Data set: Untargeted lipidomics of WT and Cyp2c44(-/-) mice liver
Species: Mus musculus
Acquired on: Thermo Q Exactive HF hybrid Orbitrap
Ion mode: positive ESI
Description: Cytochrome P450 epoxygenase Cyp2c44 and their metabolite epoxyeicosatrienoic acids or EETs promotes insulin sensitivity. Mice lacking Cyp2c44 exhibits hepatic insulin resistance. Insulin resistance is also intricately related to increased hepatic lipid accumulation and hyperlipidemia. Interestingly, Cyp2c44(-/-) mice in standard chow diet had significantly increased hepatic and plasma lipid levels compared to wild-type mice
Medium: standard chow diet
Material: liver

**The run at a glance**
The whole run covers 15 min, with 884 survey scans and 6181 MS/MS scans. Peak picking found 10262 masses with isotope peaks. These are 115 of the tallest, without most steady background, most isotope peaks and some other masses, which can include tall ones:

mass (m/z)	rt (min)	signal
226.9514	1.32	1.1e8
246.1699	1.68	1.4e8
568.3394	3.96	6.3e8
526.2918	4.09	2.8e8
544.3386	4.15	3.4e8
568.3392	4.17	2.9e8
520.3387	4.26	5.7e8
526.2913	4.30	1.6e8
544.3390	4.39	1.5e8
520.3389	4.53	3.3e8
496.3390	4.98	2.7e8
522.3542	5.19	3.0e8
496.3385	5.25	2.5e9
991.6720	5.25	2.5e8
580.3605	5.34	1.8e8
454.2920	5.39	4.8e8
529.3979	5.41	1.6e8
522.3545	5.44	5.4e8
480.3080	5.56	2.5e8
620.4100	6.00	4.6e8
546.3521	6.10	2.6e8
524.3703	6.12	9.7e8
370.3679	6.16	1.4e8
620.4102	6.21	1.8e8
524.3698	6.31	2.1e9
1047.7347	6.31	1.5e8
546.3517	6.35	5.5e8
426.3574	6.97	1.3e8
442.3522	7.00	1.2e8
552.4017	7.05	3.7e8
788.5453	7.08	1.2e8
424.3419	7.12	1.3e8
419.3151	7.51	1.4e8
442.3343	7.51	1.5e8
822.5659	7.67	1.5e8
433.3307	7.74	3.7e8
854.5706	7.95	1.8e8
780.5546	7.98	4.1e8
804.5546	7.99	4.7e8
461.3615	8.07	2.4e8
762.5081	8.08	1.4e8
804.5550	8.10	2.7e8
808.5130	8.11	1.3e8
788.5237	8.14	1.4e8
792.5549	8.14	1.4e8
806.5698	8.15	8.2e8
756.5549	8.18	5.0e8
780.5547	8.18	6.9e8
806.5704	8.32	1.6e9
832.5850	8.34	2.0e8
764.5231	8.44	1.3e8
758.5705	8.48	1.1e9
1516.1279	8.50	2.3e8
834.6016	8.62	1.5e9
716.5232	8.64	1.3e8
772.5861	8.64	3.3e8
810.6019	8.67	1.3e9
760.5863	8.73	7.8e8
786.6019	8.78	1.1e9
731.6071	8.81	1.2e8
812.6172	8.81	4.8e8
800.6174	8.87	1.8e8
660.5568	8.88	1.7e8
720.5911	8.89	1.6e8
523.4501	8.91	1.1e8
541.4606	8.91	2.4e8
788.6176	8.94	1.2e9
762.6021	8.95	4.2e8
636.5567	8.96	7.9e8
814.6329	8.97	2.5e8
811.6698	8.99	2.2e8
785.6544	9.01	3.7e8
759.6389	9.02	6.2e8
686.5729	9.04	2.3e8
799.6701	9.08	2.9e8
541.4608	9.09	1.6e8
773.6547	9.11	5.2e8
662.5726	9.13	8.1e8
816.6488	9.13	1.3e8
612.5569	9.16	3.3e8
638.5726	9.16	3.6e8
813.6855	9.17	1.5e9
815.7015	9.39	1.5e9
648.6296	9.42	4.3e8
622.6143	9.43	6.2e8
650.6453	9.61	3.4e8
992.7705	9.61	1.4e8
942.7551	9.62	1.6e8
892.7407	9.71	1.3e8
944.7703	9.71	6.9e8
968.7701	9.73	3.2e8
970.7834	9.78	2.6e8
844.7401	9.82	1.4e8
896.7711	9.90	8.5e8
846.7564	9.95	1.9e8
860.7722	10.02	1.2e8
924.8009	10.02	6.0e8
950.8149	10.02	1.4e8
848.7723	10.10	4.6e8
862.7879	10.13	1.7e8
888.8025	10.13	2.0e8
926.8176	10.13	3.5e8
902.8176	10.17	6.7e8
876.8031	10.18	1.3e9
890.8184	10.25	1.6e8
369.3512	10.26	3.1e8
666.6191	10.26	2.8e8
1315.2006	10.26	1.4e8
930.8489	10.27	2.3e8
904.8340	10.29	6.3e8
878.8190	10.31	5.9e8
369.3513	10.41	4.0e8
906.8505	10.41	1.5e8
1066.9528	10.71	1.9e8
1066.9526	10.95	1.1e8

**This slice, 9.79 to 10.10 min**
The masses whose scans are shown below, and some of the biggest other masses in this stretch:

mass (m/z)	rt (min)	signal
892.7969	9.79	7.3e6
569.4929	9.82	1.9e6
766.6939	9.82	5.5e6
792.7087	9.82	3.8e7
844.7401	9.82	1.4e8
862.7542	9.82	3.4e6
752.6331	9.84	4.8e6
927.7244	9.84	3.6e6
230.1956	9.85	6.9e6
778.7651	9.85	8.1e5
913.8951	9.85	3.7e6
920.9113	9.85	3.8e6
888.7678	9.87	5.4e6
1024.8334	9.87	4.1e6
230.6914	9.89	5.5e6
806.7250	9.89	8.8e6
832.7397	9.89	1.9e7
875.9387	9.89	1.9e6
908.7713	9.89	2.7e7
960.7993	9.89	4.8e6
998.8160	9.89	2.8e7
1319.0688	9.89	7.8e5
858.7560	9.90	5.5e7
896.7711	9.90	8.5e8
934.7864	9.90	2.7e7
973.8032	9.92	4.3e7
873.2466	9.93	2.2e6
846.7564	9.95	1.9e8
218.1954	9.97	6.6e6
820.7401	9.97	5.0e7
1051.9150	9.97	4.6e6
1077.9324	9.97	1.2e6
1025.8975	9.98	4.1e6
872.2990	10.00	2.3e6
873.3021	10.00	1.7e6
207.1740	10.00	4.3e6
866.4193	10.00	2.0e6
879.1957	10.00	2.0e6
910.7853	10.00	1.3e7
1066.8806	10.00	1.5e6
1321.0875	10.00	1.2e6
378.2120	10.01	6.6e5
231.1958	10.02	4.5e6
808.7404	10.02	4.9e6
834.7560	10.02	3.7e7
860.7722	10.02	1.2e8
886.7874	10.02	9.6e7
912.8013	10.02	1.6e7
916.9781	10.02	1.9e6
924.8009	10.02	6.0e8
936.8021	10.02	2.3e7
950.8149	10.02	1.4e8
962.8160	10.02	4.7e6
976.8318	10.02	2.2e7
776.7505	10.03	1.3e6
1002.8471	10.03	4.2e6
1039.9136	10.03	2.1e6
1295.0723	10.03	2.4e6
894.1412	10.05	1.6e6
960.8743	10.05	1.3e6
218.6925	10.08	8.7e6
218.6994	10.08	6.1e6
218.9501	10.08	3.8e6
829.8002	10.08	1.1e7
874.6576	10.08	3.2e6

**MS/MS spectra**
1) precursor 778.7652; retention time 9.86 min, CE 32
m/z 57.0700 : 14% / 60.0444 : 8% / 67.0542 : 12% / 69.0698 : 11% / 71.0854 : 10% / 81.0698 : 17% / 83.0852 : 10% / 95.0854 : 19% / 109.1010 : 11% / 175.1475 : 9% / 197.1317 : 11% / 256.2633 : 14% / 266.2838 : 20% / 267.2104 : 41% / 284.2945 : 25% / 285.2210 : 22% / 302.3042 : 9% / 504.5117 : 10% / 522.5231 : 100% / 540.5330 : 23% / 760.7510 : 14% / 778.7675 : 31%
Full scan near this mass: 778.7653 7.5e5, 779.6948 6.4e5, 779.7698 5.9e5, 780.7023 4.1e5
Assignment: Ion formula probably C50H100NO4+.
Assigned peaks: 57.0700 = C4H9+ | 67.0542 = C5H7+ | 69.0698 = C5H9+ | 71.0854 = C5H11+ | 81.0698 = C6H9+ | 83.0852 = C6H11+ | 95.0854 = C7H11+ | 109.1010 = C8H13+ | 175.1475 = C13H19+ | 197.1317 = C15H17+ | 256.2633 = C16H34NO+ | 266.2838 = C18H36N+ | 267.2104 = C20H27+ | 284.2945 = C18H38NO+ | 285.2210 = C20H29O+ | 302.3042 = C18H40NO2+ | 504.5117 = C34H66NO+ | 522.5231 = C34H68NO2+ | 540.5330 = C34H70NO3+ | 760.7510 = C50H98NO3+ (loss of H2O) | 778.7675 = precursor

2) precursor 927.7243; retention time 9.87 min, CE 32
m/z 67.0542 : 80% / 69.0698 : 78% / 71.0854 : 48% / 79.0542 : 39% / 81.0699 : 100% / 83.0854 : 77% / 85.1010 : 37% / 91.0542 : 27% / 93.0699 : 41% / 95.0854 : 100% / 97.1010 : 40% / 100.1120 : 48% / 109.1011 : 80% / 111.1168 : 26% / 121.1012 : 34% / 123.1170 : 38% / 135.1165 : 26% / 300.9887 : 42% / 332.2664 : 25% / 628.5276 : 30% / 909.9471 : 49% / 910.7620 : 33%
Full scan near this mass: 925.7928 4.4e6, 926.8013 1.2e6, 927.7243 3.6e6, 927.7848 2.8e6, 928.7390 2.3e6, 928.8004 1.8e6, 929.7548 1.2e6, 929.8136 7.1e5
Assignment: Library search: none. Formula: undetermined. Small ions: 135.1165 C10H15+, 111.1168 C8H15+, 109.1011 C8H13+, 100.1120 C6H14N+, 97.1010 C7H13+, 95.0854 C7H11+, 93.0699 C7H9+, 91.0542 C7H7+, 85.1010 C6H13+, 83.0854 C6H11+, 81.0699 C6H9+, 79.0542 C6H7+, 71.0854 C5H11+, 69.0698 C5H9+, 67.0542 C5H7+. Often a marker: 91.0542 (benzyl or tropylium); isomers are possible.

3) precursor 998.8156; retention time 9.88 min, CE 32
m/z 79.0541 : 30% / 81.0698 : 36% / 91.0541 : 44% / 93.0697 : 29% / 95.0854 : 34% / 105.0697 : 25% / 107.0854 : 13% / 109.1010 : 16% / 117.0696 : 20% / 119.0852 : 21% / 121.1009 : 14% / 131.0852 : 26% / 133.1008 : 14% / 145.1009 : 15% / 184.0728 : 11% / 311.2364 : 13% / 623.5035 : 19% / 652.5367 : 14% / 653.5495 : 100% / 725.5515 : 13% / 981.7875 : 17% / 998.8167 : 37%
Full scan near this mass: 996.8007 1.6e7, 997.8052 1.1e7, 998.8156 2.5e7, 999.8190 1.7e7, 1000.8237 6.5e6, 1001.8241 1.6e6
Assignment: Level 3: TG 62:11 | C65H104O6 | [M+NH4]+.
Assigned peaks: 79.0541 = C6H7+ | 81.0698 = C6H9+ | 91.0541 = C7H7+ | 93.0697 = C7H9+ | 95.0854 = C7H11+ | 105.0697 = C8H9+ | 107.0854 = C8H11+ | 109.1010 = C8H13+ | 117.0696 = C9H9+ | 119.0852 = C9H11+ | 131.0852 = C10H11+ | 133.1008 = C10H13+ | 145.1009 = C11H13+ | 311.2364 = C22H31O+ | 623.5035 = C41H67O4+ | 653.5495 = C43H73O4+ | 725.5515 = C49H73O4+ | 981.7875 = C65H105O6+ (loss of NH3) | 998.8167 = precursor

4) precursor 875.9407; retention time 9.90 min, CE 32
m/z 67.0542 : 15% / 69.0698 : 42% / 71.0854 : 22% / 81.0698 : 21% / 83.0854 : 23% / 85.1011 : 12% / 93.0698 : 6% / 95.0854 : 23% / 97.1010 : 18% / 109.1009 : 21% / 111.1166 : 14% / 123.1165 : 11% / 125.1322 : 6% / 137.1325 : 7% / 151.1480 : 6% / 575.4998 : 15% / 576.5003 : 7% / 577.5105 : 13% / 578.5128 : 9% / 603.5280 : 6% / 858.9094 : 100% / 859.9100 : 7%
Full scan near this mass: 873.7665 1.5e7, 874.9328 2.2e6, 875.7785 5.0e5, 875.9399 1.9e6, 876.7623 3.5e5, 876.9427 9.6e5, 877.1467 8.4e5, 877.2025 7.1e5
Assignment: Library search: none. Formula: undetermined. Precursor loses NH3 to 858.9094. Small ions: 151.1480 C11H19+, 137.1325 C10H17+, 125.1322 C9H17+, 111.1166 C8H15+, 109.1009 C8H13+, 97.1010 C7H13+, 95.0854 C7H11+, 93.0698 C7H9+, 85.1011 C6H13+, 83.0854 C6H11+, 81.0698 C6H9+, 71.0854 C5H11+, 69.0698 C5H9+, 67.0542 C5H7+.

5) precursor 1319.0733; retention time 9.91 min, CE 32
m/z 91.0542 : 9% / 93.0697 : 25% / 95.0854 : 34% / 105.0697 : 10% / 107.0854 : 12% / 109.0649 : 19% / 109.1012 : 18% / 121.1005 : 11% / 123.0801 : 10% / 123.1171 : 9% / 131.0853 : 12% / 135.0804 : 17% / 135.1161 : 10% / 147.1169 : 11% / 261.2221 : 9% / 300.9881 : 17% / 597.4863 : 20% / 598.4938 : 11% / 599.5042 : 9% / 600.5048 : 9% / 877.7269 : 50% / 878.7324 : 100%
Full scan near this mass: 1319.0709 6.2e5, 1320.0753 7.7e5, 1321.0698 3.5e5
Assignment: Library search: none. Formula: undetermined. Small ions: 147.1169 C11H15+, 135.1161 C10H15+, 131.0853 C10H11+, 109.1012 C8H13+, 109.0649 C7H9O+, 107.0854 C8H11+, 105.0697 C8H9+, 95.0854 C7H11+, 93.0697 C7H9+, 91.0542 C7H7+.

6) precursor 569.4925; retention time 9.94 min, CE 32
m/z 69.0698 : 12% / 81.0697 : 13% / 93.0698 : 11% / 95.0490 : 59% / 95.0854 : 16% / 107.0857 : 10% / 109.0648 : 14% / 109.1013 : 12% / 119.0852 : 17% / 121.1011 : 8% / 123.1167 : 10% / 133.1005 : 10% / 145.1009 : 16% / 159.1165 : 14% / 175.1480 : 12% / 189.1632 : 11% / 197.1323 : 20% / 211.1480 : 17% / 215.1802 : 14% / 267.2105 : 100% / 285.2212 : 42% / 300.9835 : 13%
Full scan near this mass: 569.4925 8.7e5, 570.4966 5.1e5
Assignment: Ion formula probably C38H65O3+.
Assigned peaks: 69.0698 = C5H9+ | 81.0697 = C6H9+ | 93.0698 = C7H9+ | 95.0490 = C6H7O+ | 95.0854 = C7H11+ | 107.0857 = C8H11+ | 109.0648 = C7H9O+ | 109.1013 = C8H13+ | 119.0852 = C9H11+ | 133.1005 = C10H13+ | 145.1009 = C11H13+ | 159.1165 = C12H15+ | 175.1480 = C13H19+ | 189.1632 = C14H21+ | 197.1323 = C15H17+ | 211.1480 = C16H19+ | 215.1802 = C16H23+ | 267.2105 = C20H27+ | 285.2212 = C20H29O+

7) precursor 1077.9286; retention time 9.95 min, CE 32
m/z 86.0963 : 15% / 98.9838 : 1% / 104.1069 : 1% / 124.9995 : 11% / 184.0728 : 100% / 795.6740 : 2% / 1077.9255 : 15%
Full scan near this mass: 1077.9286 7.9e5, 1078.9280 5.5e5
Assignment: Ion formula probably C65H126N2O7P+.
Assigned peaks: 86.0963 = C5H12N+ | 124.9995 = C2H6O4P+ | 184.0728 = C5H15NO4P+ | 1077.9255 = precursor

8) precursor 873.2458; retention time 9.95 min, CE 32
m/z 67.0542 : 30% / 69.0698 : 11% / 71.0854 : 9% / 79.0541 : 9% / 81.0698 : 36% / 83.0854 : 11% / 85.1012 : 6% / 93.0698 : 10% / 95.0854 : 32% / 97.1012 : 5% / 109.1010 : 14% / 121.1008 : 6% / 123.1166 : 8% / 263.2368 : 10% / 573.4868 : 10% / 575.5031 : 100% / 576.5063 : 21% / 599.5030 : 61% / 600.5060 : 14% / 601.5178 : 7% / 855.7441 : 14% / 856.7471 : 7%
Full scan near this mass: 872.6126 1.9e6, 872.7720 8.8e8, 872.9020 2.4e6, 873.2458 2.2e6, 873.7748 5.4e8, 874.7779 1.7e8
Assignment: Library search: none. Formula: undetermined. Small ions: 109.1010 C8H13+, 97.1012 C7H13+, 95.0854 C7H11+, 93.0698 C7H9+, 85.1012 C6H13+, 83.0854 C6H11+, 81.0698 C6H9+, 79.0541 C6H7+, 71.0854 C5H11+, 69.0698 C5H9+, 67.0542 C5H7+. The spectrum may be mixed.

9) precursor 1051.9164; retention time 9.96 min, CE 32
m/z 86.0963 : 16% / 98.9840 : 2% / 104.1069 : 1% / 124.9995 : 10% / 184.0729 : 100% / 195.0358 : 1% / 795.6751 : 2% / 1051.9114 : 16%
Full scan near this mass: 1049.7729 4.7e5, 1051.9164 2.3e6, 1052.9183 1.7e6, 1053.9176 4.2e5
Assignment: Likely formula C63H120NO7P ([M+NH4]+, ion C63H124N2O7P+).
Ranked candidates for C63H123N2O7P [M+H]+: CCCCCCCCC=CCCCCCCCCCCCCCC(=O)OC(C=CCCCCCCCCCCCCC)C(COP(=O)([O-])OCC[N+](C)(C)C)NC(=O)CCCCCCCCCCCCCCC, p=0.06 | CCCCCCCCC=CCCCCCCCCCCCC(=O)OC(C=CCCCCCCCCCCCCC)C(COP(=O)([O-])OCC[N+](C)(C)C)NC(=O)CCCCCCCCCCCCCCCCC, p=0.04 | not listed, p=0.90
Assigned peaks: 86.0963 = C5H12N+ | 124.9995 = C2H6O4P+ | 184.0729 = C5H15NO4P+ | 1051.9114 = precursor

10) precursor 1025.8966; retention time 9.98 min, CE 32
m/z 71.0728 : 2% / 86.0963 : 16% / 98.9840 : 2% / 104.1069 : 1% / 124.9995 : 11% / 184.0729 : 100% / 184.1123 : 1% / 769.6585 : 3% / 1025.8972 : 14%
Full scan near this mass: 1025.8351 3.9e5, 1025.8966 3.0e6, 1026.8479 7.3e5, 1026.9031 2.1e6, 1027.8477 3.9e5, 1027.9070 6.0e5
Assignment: Tentatively CCCCCCCCCCCCC=CC(OC(=O)CCCCCCCCCCCCCCCCCCCCC)C(COP(=O)(O)OCC[N+](C)(C)C)NC(=O)CCCCCCCCCCCCCCCC or a related isomer (C61H121N2O7P, [M+H]+). Class: Organonitrogen compounds.
Assigned peaks: 86.0963 = C5H12N+ | 124.9995 = C2H6O4P+ | 184.0729 = C5H15NO4P+ | 1025.8972 = precursor

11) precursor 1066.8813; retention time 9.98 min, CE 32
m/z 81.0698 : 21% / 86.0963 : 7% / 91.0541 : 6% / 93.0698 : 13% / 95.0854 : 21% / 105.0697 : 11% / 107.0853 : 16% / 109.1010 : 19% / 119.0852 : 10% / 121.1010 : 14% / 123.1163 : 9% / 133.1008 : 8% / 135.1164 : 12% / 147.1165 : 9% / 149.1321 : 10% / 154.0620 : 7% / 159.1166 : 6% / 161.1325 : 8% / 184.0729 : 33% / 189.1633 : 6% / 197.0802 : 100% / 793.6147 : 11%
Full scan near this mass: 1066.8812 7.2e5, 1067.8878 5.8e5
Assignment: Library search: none. Formula: undetermined. Small ions: 161.1325 C12H17+, 159.1166 C12H15+, 149.1321 C11H17+, 147.1165 C11H15+, 135.1164 C10H15+, 133.1008 C10H13+, 119.0852 C9H11+, 109.1010 C8H13+, 107.0853 C8H11+, 105.0697 C8H9+, 95.0854 C7H11+, 93.0698 C7H9+, 91.0541 C7H7+, 86.0963 C5H12N+, 81.0698 C6H9+.

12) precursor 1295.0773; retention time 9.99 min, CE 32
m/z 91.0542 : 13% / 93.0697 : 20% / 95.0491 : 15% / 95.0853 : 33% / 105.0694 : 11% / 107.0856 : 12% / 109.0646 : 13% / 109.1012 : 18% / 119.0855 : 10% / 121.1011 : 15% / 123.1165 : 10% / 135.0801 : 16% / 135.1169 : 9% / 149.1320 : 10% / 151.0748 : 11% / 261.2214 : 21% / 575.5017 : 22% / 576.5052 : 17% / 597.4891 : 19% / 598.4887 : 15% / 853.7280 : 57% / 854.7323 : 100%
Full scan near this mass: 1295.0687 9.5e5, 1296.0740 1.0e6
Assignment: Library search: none. Formula: undetermined. Small ions: 149.1320 C11H17+, 135.1169 C10H15+, 119.0855 C9H11+, 109.1012 C8H13+, 107.0856 C8H11+, 105.0694 C8H9+, 95.0853 C7H11+, 93.0697 C7H9+, 91.0542 C7H7+.

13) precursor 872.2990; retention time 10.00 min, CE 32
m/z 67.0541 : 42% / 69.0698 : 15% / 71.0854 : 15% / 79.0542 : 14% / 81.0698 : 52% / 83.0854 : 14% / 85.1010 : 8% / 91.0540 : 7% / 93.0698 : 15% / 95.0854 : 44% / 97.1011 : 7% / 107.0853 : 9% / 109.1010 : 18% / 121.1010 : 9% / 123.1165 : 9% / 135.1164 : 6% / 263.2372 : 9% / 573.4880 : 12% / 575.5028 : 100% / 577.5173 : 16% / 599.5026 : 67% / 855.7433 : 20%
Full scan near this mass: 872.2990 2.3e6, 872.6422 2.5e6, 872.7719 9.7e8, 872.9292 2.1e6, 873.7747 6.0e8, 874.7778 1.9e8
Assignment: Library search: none. Formula: undetermined. Small ions: 135.1164 C10H15+, 109.1010 C8H13+, 107.0853 C8H11+, 97.1011 C7H13+, 95.0854 C7H11+, 93.0698 C7H9+, 91.0540 C7H7+, 85.1010 C6H13+, 83.0854 C6H11+, 81.0698 C6H9+, 79.0542 C6H7+, 71.0854 C5H11+, 69.0698 C5H9+, 67.0541 C5H7+. The spectrum may be mixed.

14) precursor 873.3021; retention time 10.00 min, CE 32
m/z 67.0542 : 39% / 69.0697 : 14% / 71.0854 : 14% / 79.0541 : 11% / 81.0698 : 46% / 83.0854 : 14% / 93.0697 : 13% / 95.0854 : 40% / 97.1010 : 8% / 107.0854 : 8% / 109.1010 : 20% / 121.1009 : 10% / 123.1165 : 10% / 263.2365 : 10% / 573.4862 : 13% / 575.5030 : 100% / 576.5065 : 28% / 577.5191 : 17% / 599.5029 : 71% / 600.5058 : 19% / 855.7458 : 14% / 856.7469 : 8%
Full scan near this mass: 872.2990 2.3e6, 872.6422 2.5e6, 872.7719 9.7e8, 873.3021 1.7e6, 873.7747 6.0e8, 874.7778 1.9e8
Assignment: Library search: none. Formula: undetermined. Small ions: 109.1010 C8H13+, 107.0854 C8H11+, 97.1010 C7H13+, 95.0854 C7H11+, 93.0697 C7H9+, 83.0854 C6H11+, 81.0698 C6H9+, 79.0541 C6H7+, 71.0854 C5H11+, 69.0697 C5H9+, 67.0542 C5H7+. The spectrum may be mixed.

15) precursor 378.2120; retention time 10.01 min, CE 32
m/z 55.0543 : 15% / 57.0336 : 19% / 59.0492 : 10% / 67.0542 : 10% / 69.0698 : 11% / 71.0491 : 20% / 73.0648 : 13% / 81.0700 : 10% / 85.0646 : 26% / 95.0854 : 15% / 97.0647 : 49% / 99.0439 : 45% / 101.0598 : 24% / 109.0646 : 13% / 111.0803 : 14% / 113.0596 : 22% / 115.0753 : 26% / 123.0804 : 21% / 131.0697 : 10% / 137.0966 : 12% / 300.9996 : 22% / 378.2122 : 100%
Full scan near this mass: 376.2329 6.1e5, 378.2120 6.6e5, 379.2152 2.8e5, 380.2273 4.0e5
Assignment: Likely formula C17H28O8 ([M+NH4]+, ion C17H32NO8+).
Assigned peaks: 55.0543 = C4H7+ | 57.0336 = C3H5O+ | 59.0492 = C3H7O+ | 67.0542 = C5H7+ | 69.0698 = C5H9+ | 71.0491 = C4H7O+ | 73.0648 = C4H9O+ | 81.0700 = C6H9+ | 85.0646 = C5H9O+ | 95.0854 = C7H11+ | 97.0647 = C6H9O+ | 99.0439 = C5H7O2+ | 101.0598 = C5H9O2+ | 109.0646 = C7H9O+ | 111.0803 = C7H11O+ | 113.0596 = C6H9O2+ | 115.0753 = C6H11O2+ | 131.0697 = C6H11O3+ | 137.0966 = C9H13O+ | 378.2122 = precursor

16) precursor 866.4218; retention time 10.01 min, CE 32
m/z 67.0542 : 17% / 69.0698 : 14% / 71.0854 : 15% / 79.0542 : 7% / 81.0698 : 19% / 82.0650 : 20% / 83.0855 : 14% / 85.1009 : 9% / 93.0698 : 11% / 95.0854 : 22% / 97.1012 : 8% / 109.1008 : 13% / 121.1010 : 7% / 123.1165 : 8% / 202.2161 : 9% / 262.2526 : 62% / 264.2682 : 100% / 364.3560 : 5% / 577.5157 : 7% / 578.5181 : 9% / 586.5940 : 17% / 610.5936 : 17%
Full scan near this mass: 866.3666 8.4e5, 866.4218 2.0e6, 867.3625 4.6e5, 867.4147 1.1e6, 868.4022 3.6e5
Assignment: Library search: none. Formula: undetermined. Small ions: 109.1008 C8H13+, 97.1012 C7H13+, 95.0854 C7H11+, 93.0698 C7H9+, 85.1009 C6H13+, 83.0855 C6H11+, 82.0650 C5H8N+, 81.0698 C6H9+, 79.0542 C6H7+, 71.0854 C5H11+, 69.0698 C5H9+, 67.0542 C5H7+.

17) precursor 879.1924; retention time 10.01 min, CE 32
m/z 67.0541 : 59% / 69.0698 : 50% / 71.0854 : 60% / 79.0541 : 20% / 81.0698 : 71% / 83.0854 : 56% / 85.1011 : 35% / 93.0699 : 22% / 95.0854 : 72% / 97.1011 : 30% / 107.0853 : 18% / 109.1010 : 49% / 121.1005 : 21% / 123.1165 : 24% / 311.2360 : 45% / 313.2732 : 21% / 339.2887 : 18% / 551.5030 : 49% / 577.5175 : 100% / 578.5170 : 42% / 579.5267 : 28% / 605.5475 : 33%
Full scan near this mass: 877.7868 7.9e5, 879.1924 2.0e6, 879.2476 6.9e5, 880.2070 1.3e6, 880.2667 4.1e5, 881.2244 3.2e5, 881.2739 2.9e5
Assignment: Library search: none. Formula: undetermined. Small ions: 109.1010 C8H13+, 107.0853 C8H11+, 97.1011 C7H13+, 95.0854 C7H11+, 93.0699 C7H9+, 85.1011 C6H13+, 83.0854 C6H11+, 81.0698 C6H9+, 79.0541 C6H7+, 71.0854 C5H11+, 69.0698 C5H9+, 67.0541 C5H7+.

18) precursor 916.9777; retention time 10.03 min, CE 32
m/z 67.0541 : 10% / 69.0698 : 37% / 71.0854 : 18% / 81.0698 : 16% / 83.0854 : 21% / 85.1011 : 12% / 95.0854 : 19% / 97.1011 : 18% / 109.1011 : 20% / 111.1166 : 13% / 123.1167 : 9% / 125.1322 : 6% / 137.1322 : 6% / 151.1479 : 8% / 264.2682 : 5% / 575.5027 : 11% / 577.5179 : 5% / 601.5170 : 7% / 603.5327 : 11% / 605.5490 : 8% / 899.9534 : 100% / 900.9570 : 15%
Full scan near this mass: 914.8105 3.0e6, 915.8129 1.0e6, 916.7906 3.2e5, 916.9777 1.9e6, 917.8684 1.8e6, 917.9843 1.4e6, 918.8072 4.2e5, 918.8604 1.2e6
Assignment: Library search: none. Formula: undetermined. Precursor loses NH3 to 899.9534. Small ions: 151.1479 C11H19+, 137.1322 C10H17+, 125.1322 C9H17+, 111.1166 C8H15+, 109.1011 C8H13+, 97.1011 C7H13+, 95.0854 C7H11+, 85.1011 C6H13+, 83.0854 C6H11+, 81.0698 C6H9+, 71.0854 C5H11+, 69.0698 C5H9+, 67.0541 C5H7+.

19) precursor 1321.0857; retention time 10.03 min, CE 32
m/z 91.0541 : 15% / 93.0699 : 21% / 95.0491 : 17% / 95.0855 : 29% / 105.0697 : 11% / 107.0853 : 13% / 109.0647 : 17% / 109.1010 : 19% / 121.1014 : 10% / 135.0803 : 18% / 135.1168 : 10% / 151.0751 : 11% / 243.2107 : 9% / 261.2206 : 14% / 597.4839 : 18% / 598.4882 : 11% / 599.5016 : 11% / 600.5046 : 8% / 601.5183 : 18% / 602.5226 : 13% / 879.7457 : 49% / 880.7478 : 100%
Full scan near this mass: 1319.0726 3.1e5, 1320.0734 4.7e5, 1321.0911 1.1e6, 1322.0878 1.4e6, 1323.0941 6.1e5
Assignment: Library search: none. Formula: undetermined. Small ions: 135.1168 C10H15+, 109.1010 C8H13+, 107.0853 C8H11+, 105.0697 C8H9+, 95.0855 C7H11+, 93.0699 C7H9+, 91.0541 C7H7+.

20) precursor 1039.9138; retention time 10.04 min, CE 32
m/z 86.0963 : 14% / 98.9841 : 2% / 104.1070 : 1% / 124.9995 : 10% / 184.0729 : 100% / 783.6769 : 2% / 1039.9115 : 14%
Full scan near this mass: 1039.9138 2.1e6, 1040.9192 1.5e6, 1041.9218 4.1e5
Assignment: Ion formula probably C62H124N2O7P+.
Assigned peaks: 86.0963 = C5H12N+ | 124.9995 = C2H6O4P+ | 184.0729 = C5H15NO4P+ | 1039.9115 = precursor

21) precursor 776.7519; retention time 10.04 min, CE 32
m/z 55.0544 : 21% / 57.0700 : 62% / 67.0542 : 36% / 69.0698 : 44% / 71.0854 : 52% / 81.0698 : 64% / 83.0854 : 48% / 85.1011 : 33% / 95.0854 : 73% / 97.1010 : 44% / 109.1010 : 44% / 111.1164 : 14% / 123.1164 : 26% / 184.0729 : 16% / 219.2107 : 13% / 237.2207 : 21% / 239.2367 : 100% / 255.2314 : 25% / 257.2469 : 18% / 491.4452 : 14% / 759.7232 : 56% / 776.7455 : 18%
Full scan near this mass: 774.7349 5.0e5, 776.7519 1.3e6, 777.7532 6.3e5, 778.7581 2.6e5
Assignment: Ion formula probably C50H98NO4+.
Assigned peaks: 55.0544 = C4H7+ | 57.0700 = C4H9+ | 67.0542 = C5H7+ | 69.0698 = C5H9+ | 71.0854 = C5H11+ | 81.0698 = C6H9+ | 83.0854 = C6H11+ | 85.1011 = C6H13+ | 95.0854 = C7H11+ | 97.1010 = C7H13+ | 109.1010 = C8H13+ | 111.1164 = C8H15+ | 219.2107 = C16H27+ | 237.2207 = C16H29O+ | 239.2367 = C16H31O+ | 255.2314 = C16H31O2+ | 257.2469 = C16H33O2+ | 491.4452 = C32H59O3+ | 759.7232 = C50H95O4+ (loss of NH3) | 776.7455 = precursor

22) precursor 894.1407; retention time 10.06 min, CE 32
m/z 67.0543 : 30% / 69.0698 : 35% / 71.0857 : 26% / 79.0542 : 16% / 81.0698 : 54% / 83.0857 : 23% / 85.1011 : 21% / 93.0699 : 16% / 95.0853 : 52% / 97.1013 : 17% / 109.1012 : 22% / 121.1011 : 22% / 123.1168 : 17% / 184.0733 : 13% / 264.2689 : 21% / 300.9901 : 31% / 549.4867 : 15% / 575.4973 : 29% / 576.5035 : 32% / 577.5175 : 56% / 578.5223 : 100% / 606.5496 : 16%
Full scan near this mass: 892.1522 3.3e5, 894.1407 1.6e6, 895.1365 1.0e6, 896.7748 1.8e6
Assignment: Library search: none. Formula: undetermined. Small ions: 109.1012 C8H13+, 97.1013 C7H13+, 95.0853 C7H11+, 93.0699 C7H9+, 85.1011 C6H13+, 83.0857 C6H11+, 81.0698 C6H9+, 79.0542 C6H7+, 71.0857 C5H11+, 69.0698 C5H9+, 67.0543 C5H7+.

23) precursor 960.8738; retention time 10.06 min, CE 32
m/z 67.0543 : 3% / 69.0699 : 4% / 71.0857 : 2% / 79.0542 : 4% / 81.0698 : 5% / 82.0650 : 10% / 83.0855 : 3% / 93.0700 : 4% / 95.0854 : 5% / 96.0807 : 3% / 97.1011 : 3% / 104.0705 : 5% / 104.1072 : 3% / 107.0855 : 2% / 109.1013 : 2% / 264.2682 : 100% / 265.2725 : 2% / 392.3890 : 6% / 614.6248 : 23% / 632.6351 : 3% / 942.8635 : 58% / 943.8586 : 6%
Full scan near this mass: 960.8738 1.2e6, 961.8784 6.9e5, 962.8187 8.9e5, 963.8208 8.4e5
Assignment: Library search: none. Formula: undetermined. Precursor loses H2O to 942.8635. Small ions: 95.0854 C7H11+, 82.0650 C5H8N+.

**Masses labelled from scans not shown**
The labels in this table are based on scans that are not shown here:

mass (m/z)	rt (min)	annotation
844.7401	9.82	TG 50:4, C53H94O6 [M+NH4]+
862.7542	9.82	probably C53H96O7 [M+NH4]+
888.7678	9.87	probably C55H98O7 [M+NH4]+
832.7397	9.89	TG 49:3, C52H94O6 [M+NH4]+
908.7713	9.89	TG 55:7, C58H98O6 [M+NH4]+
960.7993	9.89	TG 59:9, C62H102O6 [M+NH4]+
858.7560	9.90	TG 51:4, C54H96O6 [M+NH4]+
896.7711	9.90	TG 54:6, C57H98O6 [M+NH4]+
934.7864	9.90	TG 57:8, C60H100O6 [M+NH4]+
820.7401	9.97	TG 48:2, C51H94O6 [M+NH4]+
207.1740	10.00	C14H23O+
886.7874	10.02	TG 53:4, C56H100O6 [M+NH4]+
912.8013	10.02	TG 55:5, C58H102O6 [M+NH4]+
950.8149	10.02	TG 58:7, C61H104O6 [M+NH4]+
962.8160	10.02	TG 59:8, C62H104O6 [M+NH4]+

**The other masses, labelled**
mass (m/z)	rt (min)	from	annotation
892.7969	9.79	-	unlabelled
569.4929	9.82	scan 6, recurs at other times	tentatively C38H65O3+ (perhaps background, or a peak's tail)
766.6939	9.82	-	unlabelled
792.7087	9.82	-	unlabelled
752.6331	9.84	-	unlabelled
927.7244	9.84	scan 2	unlabelled
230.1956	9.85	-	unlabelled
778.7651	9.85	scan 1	tentatively C50H100NO4+
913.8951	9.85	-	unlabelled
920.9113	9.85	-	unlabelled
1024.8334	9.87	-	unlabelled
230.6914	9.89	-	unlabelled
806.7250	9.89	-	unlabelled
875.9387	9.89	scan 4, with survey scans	probably an isotope peak of 874.9344
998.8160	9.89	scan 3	TG 62:11, C65H104O6 [M+NH4]+
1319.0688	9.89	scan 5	unlabelled
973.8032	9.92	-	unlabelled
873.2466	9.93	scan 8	unlabelled
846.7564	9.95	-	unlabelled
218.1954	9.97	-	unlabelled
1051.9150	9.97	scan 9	probably C63H120NO7P [M+NH4]+
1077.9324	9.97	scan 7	tentatively C65H126N2O7P+
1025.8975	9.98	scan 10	tentatively CCCCCCCCCCCCC=CC(OC(=O)CCCCCCCCCCCCCCCCCCCCC)C(COP(=O)(O)OCC[N+](C)(C)C)NC(=O)CCCCCCCCCCCCCCCC or an isomer, C61H121N2O7P [M+H]+
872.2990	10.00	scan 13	unlabelled
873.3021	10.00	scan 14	unlabelled
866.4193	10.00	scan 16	unlabelled
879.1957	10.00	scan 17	unlabelled
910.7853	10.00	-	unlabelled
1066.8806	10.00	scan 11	unlabelled
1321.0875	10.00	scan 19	unlabelled
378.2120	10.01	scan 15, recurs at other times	probably C17H28O8 [M+NH4]+ (perhaps background, or a peak's tail)
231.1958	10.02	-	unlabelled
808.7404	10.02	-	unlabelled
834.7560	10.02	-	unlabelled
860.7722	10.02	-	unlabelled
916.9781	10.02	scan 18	unlabelled
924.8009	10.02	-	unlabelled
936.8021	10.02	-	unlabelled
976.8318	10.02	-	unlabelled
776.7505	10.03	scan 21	tentatively C50H98NO4+
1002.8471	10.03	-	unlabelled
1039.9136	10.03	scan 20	tentatively C62H124N2O7P+
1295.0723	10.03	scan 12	unlabelled
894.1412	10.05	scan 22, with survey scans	probably an isotope peak of 892.1426
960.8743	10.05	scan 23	unlabelled
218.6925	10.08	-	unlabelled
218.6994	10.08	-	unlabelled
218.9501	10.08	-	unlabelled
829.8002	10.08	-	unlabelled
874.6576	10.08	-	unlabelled